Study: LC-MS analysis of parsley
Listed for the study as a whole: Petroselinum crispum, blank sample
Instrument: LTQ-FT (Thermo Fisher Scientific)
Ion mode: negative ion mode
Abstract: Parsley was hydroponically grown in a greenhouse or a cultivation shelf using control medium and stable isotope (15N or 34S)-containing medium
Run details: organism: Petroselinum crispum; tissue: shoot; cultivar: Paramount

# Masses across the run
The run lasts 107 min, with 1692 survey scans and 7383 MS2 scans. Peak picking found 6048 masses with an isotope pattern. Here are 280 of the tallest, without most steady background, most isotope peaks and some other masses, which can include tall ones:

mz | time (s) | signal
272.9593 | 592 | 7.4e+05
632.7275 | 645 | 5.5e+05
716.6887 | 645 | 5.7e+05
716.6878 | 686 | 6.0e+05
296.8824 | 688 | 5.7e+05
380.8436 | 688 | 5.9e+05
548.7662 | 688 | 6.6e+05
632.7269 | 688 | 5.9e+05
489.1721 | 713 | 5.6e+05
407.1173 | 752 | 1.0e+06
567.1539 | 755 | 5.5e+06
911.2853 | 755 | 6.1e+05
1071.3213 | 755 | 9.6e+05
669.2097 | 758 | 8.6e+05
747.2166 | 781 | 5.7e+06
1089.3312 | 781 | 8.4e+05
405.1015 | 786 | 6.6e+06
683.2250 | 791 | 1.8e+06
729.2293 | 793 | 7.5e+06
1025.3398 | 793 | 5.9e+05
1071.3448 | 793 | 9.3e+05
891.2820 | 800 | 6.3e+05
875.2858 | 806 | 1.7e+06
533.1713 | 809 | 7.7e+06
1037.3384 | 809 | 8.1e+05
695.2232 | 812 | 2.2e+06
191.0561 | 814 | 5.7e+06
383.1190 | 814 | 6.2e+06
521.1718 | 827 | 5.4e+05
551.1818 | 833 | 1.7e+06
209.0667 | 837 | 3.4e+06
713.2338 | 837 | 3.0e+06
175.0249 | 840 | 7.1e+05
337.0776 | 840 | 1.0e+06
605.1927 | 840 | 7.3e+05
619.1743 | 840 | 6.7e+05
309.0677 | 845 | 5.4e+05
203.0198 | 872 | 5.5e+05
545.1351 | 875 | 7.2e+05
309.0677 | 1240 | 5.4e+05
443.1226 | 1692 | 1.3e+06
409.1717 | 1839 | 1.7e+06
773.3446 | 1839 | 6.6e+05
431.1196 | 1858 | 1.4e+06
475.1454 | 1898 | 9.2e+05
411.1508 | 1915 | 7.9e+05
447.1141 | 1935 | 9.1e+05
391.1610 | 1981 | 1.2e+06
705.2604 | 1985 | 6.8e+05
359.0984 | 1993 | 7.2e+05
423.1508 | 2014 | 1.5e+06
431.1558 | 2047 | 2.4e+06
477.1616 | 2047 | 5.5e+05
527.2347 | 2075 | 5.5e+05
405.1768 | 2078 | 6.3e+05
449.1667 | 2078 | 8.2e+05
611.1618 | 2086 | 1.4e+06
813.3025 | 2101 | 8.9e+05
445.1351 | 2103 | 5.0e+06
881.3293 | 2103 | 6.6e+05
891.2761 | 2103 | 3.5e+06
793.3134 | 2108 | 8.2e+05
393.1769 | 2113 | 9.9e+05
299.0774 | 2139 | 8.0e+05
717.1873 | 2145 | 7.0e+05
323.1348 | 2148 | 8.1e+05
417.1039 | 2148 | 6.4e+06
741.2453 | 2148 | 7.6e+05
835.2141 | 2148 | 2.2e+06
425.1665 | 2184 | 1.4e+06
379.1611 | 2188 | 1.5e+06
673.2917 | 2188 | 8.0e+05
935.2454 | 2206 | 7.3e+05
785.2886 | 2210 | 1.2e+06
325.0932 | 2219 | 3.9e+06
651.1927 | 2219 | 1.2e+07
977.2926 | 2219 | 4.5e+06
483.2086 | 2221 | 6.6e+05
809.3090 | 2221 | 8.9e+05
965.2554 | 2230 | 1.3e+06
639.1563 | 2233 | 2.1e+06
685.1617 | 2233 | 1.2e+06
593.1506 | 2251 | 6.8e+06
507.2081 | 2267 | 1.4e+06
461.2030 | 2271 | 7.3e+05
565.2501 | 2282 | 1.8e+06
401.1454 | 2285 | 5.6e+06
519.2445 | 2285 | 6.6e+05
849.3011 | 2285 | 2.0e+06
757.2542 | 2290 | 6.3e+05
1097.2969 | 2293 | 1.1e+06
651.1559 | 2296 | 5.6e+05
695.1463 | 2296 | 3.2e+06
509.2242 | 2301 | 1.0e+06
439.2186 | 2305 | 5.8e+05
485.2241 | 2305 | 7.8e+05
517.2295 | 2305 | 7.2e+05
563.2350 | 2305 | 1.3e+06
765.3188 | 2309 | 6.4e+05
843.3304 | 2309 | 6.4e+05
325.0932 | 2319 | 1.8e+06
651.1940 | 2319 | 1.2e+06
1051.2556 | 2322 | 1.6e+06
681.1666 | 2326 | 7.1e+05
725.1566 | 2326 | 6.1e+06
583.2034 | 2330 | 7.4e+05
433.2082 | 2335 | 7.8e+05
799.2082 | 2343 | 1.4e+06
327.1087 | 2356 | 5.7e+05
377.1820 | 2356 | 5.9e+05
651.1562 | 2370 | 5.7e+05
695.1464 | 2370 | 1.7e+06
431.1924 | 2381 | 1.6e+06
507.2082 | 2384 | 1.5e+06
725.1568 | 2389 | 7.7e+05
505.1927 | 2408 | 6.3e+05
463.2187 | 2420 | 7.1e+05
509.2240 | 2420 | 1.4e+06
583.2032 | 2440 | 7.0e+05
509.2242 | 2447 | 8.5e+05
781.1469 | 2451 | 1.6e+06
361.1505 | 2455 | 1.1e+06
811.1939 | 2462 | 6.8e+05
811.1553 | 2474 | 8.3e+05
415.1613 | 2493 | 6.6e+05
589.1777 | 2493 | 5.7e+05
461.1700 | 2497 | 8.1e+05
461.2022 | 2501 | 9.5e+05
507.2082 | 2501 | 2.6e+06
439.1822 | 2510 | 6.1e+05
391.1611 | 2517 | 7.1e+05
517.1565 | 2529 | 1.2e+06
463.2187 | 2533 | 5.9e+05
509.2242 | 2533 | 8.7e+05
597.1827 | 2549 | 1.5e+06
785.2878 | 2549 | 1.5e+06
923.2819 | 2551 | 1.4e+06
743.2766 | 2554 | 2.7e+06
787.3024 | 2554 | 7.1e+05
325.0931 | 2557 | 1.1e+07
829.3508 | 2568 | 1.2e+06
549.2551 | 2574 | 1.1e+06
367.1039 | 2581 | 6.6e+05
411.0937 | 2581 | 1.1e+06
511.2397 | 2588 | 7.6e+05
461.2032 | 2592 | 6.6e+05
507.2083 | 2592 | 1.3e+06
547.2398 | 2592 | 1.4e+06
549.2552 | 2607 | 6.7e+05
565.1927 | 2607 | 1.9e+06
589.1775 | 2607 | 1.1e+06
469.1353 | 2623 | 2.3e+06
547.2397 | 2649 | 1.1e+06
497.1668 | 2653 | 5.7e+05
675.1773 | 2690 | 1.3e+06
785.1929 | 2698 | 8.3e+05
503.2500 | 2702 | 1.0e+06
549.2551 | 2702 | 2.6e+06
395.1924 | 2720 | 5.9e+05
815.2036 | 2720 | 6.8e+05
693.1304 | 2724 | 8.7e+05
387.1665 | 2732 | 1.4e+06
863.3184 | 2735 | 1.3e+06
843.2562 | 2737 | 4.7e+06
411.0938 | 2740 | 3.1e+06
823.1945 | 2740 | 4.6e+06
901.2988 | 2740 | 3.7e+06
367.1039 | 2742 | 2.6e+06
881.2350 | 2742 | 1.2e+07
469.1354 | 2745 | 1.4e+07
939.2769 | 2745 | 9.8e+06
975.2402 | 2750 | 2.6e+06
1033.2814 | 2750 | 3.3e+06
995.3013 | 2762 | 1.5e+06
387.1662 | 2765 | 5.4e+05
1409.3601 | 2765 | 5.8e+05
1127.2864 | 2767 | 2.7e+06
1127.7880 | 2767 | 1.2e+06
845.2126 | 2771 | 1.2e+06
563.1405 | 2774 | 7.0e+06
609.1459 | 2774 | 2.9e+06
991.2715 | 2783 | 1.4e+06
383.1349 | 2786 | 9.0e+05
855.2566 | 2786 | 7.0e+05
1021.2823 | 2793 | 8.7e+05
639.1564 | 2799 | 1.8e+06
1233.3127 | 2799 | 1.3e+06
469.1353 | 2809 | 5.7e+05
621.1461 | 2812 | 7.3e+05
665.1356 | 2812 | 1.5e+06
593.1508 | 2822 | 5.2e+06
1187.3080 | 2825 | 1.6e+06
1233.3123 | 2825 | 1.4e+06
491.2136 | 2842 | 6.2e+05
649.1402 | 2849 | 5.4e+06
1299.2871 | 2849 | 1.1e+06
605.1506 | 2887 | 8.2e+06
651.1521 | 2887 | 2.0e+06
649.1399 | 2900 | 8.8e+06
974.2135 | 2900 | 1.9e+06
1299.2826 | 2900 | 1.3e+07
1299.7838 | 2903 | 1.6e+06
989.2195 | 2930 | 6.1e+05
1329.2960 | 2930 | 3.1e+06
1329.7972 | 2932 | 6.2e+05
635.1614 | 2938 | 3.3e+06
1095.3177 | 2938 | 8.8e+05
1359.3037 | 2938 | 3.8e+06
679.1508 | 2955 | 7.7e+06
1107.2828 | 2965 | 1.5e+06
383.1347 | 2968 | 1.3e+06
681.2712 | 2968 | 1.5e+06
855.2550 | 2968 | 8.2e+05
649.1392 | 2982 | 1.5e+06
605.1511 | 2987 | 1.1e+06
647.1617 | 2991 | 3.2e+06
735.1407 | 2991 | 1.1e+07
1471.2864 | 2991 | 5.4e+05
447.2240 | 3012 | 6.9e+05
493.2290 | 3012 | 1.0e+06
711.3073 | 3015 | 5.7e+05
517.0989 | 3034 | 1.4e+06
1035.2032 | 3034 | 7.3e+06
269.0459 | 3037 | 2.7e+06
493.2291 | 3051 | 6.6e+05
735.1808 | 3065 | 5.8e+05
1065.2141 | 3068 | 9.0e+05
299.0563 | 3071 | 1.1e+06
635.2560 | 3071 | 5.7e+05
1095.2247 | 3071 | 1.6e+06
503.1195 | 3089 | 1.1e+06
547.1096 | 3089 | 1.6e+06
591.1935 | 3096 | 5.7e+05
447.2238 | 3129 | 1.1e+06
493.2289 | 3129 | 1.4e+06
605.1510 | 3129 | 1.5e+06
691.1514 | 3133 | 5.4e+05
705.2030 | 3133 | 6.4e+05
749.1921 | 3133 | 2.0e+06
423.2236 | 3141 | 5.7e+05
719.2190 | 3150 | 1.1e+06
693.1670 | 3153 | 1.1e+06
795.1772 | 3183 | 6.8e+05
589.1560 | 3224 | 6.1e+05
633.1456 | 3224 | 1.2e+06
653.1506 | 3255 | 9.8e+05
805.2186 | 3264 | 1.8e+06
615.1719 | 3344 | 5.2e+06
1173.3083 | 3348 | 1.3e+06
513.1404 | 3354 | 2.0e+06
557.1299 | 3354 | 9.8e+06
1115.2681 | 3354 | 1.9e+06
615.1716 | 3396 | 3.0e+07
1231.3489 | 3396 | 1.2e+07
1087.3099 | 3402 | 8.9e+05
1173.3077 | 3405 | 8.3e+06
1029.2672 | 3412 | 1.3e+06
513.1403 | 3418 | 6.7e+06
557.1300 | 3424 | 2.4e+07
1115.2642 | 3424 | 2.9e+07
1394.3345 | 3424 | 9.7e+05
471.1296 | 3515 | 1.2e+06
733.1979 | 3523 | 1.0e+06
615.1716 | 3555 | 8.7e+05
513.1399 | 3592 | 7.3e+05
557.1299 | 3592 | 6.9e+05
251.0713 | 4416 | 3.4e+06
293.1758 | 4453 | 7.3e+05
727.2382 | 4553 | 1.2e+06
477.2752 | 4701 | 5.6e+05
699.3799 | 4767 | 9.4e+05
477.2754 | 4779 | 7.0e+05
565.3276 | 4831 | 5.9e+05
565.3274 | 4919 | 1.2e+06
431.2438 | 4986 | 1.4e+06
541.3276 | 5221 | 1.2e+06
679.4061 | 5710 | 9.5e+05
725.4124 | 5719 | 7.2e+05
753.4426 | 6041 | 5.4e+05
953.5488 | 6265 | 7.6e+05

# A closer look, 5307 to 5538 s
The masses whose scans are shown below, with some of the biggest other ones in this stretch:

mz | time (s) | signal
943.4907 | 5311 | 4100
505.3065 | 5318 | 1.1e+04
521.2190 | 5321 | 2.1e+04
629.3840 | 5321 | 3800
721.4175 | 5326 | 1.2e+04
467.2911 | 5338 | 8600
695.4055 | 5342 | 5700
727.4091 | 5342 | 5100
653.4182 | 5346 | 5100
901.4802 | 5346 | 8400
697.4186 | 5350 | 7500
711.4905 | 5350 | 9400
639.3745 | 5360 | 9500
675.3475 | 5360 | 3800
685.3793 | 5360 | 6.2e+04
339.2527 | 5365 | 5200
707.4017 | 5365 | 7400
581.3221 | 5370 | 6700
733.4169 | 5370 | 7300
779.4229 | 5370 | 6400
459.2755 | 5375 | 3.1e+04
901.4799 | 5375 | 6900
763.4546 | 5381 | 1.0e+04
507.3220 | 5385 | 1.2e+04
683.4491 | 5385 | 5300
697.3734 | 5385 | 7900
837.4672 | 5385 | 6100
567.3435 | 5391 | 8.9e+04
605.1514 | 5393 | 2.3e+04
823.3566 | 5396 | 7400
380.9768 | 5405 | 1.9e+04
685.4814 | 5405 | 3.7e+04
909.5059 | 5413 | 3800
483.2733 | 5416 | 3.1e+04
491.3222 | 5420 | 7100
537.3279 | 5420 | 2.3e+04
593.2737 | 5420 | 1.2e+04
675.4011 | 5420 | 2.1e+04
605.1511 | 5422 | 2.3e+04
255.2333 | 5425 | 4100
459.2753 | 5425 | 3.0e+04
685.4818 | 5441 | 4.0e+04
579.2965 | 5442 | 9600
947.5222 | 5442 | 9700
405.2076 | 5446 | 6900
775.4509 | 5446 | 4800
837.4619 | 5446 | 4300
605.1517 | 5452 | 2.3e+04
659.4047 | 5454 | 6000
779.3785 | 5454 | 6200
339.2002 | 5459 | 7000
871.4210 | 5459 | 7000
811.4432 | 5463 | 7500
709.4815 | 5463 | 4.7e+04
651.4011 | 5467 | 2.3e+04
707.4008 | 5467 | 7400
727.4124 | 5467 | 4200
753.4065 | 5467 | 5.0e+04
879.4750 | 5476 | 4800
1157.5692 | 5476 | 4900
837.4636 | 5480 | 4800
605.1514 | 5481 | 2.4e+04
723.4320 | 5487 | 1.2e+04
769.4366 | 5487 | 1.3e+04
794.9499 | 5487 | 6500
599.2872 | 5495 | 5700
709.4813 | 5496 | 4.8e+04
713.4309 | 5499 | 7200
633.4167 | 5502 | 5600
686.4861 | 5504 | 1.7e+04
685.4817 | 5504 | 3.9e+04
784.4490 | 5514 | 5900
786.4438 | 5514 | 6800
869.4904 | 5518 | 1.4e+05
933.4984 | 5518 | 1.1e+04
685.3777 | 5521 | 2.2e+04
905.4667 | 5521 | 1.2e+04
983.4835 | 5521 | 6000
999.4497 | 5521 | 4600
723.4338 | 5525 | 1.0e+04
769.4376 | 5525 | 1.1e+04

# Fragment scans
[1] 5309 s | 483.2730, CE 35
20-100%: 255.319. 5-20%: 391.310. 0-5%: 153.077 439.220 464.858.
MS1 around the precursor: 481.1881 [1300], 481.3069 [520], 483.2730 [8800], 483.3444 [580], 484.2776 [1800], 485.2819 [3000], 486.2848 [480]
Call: Ion formula probably C22H44O9P-. Some main peaks are unassigned, so the spectrum may be mixed.

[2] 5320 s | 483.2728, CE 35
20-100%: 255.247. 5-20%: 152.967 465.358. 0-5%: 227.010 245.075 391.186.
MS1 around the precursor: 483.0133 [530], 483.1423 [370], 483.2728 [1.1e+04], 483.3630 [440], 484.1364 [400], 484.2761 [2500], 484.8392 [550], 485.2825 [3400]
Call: Ion formula probably C22H44O9P-. Some main peaks are unassigned, so the spectrum may be mixed.

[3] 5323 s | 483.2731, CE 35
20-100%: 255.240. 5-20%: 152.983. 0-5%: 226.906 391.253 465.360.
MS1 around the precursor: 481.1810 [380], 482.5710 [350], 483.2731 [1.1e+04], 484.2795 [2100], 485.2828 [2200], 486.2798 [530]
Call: Ion formula probably C22H44O9P-. Some main peaks are unassigned, so the spectrum may be mixed.

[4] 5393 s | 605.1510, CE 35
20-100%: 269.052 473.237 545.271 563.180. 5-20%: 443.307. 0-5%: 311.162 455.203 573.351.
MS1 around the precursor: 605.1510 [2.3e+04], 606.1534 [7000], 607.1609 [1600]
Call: Likely formula C28H30O15 ([M-H]-, ion C28H29O15-). Some main peaks are unassigned, so the spectrum may be mixed.

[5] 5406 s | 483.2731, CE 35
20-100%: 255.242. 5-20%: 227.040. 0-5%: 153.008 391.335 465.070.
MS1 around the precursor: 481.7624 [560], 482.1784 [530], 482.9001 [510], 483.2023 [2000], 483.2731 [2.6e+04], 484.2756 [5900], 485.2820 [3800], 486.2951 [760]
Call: Ion formula probably C22H44O9P-. A better scan would help confirm this. Some main peaks are unassigned, so the spectrum may be mixed.

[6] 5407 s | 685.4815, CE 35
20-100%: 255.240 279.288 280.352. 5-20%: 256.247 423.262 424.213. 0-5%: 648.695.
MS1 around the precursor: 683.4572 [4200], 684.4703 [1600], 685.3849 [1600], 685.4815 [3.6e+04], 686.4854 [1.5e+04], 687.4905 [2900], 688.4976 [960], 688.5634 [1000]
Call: The ion is C38H70O8P-. A better scan would help confirm this. Some main peaks are unassigned, so the spectrum may be mixed.

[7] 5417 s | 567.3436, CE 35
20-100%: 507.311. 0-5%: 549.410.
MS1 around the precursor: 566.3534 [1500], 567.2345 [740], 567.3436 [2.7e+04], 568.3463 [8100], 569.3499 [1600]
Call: Ion formula probably C33H47N2O6-. A better scan would help confirm this. Estimated probability 0.76.
Peaks: 507.311 C32H43O5- (loss of CH4N2O)

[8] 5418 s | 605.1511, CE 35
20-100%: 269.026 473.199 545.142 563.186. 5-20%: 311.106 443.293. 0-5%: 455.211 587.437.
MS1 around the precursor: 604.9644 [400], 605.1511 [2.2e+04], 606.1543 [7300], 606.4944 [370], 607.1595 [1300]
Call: Ion formula probably C28H29O15-. A better scan would help confirm this. Some main peaks are unassigned, so the spectrum may be mixed.

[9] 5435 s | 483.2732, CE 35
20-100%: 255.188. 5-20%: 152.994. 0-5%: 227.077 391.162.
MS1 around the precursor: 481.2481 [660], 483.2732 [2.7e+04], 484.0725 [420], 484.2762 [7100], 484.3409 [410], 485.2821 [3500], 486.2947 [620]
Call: Ion formula probably C22H44O9P-. Estimated probability 0.73.

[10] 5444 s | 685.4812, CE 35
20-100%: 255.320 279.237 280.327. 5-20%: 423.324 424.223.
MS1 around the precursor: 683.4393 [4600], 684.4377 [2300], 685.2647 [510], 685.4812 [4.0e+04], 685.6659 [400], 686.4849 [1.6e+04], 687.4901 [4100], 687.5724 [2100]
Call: Ion formula probably C38H70O8P-. Some main peaks are unassigned, so the spectrum may be mixed.

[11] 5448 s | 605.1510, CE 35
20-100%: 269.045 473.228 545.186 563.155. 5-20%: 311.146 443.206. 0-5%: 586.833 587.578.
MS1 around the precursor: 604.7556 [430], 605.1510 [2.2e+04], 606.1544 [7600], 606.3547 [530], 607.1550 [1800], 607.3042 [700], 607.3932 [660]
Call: Ion formula probably C28H29O15-. A better scan would help confirm this. Some main peaks are unassigned, so the spectrum may be mixed.

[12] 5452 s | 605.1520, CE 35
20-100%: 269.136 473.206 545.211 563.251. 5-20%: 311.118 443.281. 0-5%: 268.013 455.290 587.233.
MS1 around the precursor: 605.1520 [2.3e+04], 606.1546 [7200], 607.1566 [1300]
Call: Ion formula probably C28H29O15-. A better scan would help confirm this. Some main peaks are unassigned, so the spectrum may be mixed.

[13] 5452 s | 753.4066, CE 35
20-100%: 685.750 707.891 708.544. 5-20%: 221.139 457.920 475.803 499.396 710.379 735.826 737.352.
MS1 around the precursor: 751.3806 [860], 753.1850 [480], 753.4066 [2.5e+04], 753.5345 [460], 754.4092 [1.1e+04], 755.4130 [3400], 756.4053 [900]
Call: Ion formula probably C39H61O14-. Some main peaks are unassigned, so the spectrum may be mixed.

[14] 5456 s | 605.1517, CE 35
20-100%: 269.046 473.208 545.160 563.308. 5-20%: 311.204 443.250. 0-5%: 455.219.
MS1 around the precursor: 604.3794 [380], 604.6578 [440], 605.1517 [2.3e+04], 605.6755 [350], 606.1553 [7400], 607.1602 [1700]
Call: Ion formula probably C28H29O15-. A better scan would help confirm this. Some main peaks are unassigned, so the spectrum may be mixed.

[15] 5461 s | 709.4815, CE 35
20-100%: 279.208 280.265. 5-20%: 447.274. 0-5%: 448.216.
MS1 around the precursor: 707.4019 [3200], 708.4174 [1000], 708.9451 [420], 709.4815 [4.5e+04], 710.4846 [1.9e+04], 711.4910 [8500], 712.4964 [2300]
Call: Likely formula C40H71O8P ([M-H]-, ion C40H70O8P-). A better scan would help confirm this. Estimated probability 0.70.
Ranked candidates for C40H71O8P [M-H]-: CCCCC=CCC=CCCCCCCCC(=O)OCC(COP(=O)(O)OCC)OC(=O)CCCCCCCC=CCC=CCCCCC 0.10; CCCCCC=CCC=CCCCCCCCC(=O)OCC(COP(=O)(O)OC)OC(=O)CCCCCCCC=CCC=CCCCCC 0.05; not listed 0.85
Peaks: 279.208 C14H32O3P-

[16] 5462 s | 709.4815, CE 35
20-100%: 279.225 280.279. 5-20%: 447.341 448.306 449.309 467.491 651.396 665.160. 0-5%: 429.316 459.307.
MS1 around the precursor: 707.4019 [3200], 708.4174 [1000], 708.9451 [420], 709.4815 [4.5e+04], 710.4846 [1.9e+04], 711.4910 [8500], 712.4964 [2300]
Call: Tentatively CCCCCC=CCC=CCCCCCCCC(=O)OCC(COP(=O)(O)OC)OC(=O)CCCCCCCC=CCC=CCCCCC or a related isomer (C40H71O8P, [M-H]-). A better scan would help confirm this. Estimated probability 0.66.
Ranked candidates for C40H71O8P [M-H]-: CCCCCC=CCC=CCCCCCCCC(=O)OCC(COP(=O)(O)OC)OC(=O)CCCCCCCC=CCC=CCCCCC 0.16; not listed 0.84

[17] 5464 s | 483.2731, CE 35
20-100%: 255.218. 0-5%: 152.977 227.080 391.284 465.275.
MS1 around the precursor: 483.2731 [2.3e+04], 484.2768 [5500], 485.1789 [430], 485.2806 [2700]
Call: Ion formula probably C22H44O9P-. A better scan would help confirm this. Some main peaks are unassigned, so the spectrum may be mixed.

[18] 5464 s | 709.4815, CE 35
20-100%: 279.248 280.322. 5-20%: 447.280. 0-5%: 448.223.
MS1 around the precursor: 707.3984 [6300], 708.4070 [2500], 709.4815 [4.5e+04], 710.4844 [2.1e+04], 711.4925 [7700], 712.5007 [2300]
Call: Ion formula probably C40H70O8P-. A better scan would help confirm this.

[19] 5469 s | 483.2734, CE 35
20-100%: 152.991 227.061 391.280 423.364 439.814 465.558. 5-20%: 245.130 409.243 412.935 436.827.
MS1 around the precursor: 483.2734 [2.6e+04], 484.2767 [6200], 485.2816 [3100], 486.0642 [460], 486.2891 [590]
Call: Ion formula probably C22H44O9P-. A better scan would help confirm this. Some main peaks are unassigned, so the spectrum may be mixed.

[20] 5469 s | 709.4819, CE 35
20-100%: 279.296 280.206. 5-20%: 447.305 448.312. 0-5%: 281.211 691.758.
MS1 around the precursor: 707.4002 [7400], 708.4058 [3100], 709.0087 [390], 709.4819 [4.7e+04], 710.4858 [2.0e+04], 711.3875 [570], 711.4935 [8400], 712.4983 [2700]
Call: Ion formula probably C40H70O8P-. A better scan would help confirm this. Some main peaks are unassigned, so the spectrum may be mixed.

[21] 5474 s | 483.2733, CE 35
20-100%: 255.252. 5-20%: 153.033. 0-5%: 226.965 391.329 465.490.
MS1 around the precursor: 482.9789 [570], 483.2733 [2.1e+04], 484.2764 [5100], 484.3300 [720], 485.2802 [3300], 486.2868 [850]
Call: Ion formula probably C22H44O9P-. A better scan would help confirm this. Some main peaks are unassigned, so the spectrum may be mixed.

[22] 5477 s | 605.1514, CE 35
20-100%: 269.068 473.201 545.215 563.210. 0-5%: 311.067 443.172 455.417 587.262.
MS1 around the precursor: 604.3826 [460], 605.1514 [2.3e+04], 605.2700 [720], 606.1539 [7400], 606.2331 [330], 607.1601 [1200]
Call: Ion formula probably C28H29O15-. A better scan would help confirm this. Some main peaks are unassigned, so the spectrum may be mixed.

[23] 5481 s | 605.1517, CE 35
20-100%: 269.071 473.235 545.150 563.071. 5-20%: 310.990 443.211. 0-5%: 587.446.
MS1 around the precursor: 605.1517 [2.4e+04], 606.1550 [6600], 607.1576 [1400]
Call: Ion formula probably C28H29O15-. Some main peaks are unassigned, so the spectrum may be mixed.

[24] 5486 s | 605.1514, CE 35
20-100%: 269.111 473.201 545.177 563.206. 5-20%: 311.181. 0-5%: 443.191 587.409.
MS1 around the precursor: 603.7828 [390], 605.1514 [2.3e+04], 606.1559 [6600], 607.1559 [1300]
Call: The ion is C28H29O15-. A better scan would help confirm this. Some main peaks are unassigned, so the spectrum may be mixed.

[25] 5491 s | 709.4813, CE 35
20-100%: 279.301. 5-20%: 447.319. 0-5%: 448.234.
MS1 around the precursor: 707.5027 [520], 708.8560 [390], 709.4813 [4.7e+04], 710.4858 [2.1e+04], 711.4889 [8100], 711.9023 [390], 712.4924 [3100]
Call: Ion formula probably C40H70O8P-. A better scan would help confirm this. Some main peaks are unassigned, so the spectrum may be mixed.

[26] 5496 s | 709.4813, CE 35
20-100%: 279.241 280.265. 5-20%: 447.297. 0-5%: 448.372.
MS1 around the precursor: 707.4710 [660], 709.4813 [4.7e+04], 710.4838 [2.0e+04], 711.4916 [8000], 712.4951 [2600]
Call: Ion formula probably C40H70O8P-. A better scan would help confirm this. Some main peaks are unassigned, so the spectrum may be mixed.

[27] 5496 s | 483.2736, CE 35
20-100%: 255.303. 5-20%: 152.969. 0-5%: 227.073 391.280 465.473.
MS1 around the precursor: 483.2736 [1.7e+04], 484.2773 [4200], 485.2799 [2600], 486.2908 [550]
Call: Ion formula probably C22H44O9P-. A better scan would help confirm this.

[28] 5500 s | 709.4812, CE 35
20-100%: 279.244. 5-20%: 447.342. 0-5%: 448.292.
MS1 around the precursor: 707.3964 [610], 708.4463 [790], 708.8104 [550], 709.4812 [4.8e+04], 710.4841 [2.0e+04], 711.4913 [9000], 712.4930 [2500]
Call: Ion formula probably C40H70O8P-. A better scan would help confirm this.

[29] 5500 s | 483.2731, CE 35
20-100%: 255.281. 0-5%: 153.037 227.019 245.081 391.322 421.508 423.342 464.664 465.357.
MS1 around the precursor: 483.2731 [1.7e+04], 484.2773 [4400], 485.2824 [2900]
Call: Ion formula probably C22H44O9P-. A better scan would help confirm this. Some main peaks are unassigned, so the spectrum may be mixed.

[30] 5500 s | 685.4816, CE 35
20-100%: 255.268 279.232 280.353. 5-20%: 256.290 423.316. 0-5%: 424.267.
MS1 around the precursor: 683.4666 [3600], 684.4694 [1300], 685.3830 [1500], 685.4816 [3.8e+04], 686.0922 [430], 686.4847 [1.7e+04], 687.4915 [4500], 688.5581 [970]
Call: [M-H]- of C38H71O8P; probably CCCCCC=CCC=CCCCCCCCC(=O)OC(COC(=O)CCCCCCCCCCCCCCC)COP(=O)(O)OC or a near isomer. A better scan would help confirm this. Estimated probability 0.71.
Ranked candidates for C38H71O8P [M-H]-: CCCCCC=CCC=CCCCCCCCC(=O)OC(COC(=O)CCCCCCCCCCCCCCC)COP(=O)(O)OC 0.07; not listed 0.93
Peaks: 279.232 C18H31O2-

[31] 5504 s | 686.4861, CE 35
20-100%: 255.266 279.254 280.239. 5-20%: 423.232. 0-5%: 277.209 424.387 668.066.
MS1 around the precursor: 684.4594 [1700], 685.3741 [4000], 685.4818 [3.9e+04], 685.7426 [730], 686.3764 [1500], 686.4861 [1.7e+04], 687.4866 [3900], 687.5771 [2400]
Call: Ion formula probably C38H70O8P-. What was isolated is the M+1 isotope of that ion.

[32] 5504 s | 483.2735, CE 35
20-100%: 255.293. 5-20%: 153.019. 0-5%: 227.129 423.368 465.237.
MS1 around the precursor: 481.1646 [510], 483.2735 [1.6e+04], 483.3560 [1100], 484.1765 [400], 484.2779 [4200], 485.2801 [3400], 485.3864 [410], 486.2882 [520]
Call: Ion formula probably C22H44O9P-. A better scan would help confirm this. Some main peaks are unassigned, so the spectrum may be mixed.

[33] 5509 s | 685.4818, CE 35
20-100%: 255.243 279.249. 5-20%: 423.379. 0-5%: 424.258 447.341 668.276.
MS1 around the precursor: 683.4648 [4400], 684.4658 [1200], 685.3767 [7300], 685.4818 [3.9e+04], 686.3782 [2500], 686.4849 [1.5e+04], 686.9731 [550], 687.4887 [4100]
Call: Ion formula probably C38H70O8P-. This ion alone may not settle the call. Some main peaks are unassigned, so the spectrum may be mixed.

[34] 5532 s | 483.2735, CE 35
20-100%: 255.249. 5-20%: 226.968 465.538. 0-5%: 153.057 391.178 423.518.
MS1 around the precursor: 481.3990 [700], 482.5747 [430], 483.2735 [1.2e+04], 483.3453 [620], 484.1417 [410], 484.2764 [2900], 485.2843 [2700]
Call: Ion formula probably C22H44O9P-. A better scan would help confirm this. Some main peaks are unassigned, so the spectrum may be mixed.

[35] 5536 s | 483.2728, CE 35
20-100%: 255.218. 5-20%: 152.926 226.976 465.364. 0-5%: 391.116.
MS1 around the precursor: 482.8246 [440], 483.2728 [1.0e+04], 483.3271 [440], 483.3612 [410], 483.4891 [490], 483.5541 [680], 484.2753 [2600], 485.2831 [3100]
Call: Ion formula probably C22H44O9P-. A better scan would help confirm this. Some main peaks are unassigned, so the spectrum may be mixed.

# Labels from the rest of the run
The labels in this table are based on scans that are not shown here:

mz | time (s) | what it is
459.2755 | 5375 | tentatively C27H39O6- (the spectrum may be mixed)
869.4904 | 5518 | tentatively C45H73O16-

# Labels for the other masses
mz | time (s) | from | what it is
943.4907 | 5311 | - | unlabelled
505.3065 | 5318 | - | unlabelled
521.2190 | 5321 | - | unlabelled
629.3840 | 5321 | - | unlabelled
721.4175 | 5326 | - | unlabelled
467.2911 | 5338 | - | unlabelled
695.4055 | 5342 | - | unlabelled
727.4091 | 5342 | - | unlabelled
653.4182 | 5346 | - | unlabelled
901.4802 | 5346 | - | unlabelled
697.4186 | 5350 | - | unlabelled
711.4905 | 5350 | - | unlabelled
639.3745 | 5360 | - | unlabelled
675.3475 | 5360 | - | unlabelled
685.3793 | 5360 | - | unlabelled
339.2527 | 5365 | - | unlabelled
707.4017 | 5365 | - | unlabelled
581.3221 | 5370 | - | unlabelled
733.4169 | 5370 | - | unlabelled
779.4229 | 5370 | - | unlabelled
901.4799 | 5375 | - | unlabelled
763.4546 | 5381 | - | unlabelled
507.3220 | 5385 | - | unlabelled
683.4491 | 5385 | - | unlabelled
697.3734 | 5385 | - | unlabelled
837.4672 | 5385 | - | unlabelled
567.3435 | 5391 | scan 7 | tentatively C33H47N2O6-
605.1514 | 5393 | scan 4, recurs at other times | probably C28H30O15 [M-H]- (the spectrum may be mixed) (perhaps background, or a peak's tail)
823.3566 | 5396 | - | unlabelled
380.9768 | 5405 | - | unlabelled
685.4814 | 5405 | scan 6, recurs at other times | probably C38H70O8P- (the spectrum may be mixed) (perhaps background, or a peak's tail)
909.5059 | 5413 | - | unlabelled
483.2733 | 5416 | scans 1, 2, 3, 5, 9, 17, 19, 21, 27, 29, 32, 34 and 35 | tentatively C22H44O9P- (the spectrum may be mixed)
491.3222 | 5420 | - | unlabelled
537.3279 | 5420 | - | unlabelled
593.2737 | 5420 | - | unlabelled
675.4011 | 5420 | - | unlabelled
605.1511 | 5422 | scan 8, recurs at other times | tentatively C28H29O15- (the spectrum may be mixed) (perhaps background, or a peak's tail)
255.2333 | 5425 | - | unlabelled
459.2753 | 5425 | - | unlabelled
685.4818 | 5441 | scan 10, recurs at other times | tentatively C38H70O8P- (the spectrum may be mixed) (perhaps background, or a peak's tail)
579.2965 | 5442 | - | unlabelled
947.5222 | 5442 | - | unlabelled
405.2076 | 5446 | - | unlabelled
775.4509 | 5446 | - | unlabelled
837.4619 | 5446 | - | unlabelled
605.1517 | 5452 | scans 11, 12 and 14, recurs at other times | tentatively C28H29O15- (the spectrum may be mixed) (perhaps background, or a peak's tail)
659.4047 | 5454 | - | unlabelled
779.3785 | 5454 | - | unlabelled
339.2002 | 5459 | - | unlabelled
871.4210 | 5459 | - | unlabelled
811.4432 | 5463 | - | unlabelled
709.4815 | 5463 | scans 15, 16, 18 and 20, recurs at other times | tentatively CCCCCC=CCC=CCCCCCCCC(=O)OCC(COP(=O)(O)OC)OC(=O)CCCCCCCC=CCC=CCCCCC or an isomer, C40H71O8P [M-H]- (perhaps background, or a peak's tail)
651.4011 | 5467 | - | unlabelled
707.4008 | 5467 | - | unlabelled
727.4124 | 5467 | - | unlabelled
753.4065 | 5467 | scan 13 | tentatively C39H61O14- (the spectrum may be mixed)
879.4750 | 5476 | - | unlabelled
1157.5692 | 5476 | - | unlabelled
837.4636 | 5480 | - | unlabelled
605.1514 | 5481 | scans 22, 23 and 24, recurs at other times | tentatively C28H29O15- (the spectrum may be mixed) (perhaps background, or a peak's tail)
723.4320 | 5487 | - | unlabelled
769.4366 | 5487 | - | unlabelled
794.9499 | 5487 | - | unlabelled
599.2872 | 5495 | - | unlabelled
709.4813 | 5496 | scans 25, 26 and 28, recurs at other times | tentatively C40H70O8P- (the spectrum may be mixed) (perhaps background, or a peak's tail)
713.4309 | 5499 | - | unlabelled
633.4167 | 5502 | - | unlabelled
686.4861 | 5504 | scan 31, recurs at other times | perhaps an isotope peak of C38H70O8P- (perhaps background, or a peak's tail)
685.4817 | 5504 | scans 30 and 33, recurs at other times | likely CCCCCC=CCC=CCCCCCCCC(=O)OC(COC(=O)CCCCCCCCCCCCCCC)COP(=O)(O)OC or an isomer, C38H71O8P [M-H]- (perhaps background, or a peak's tail)
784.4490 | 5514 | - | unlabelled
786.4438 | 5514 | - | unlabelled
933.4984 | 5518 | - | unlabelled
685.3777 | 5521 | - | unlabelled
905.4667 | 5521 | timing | probably [M+Cl]- of the molecule that gives 869.4904 (tentatively C45H74O16)
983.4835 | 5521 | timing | probably [M+CF3COO]- of the molecule that gives 869.4904 (tentatively C45H74O16)
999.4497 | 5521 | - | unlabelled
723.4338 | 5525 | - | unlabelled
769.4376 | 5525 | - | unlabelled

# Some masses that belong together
- At 5518 s, 3 masses probably come from one molecule, C45H74O16: 869.4904 [M-H]-, 905.4667 [M+Cl]- and 983.4835 [M+CF3COO]-.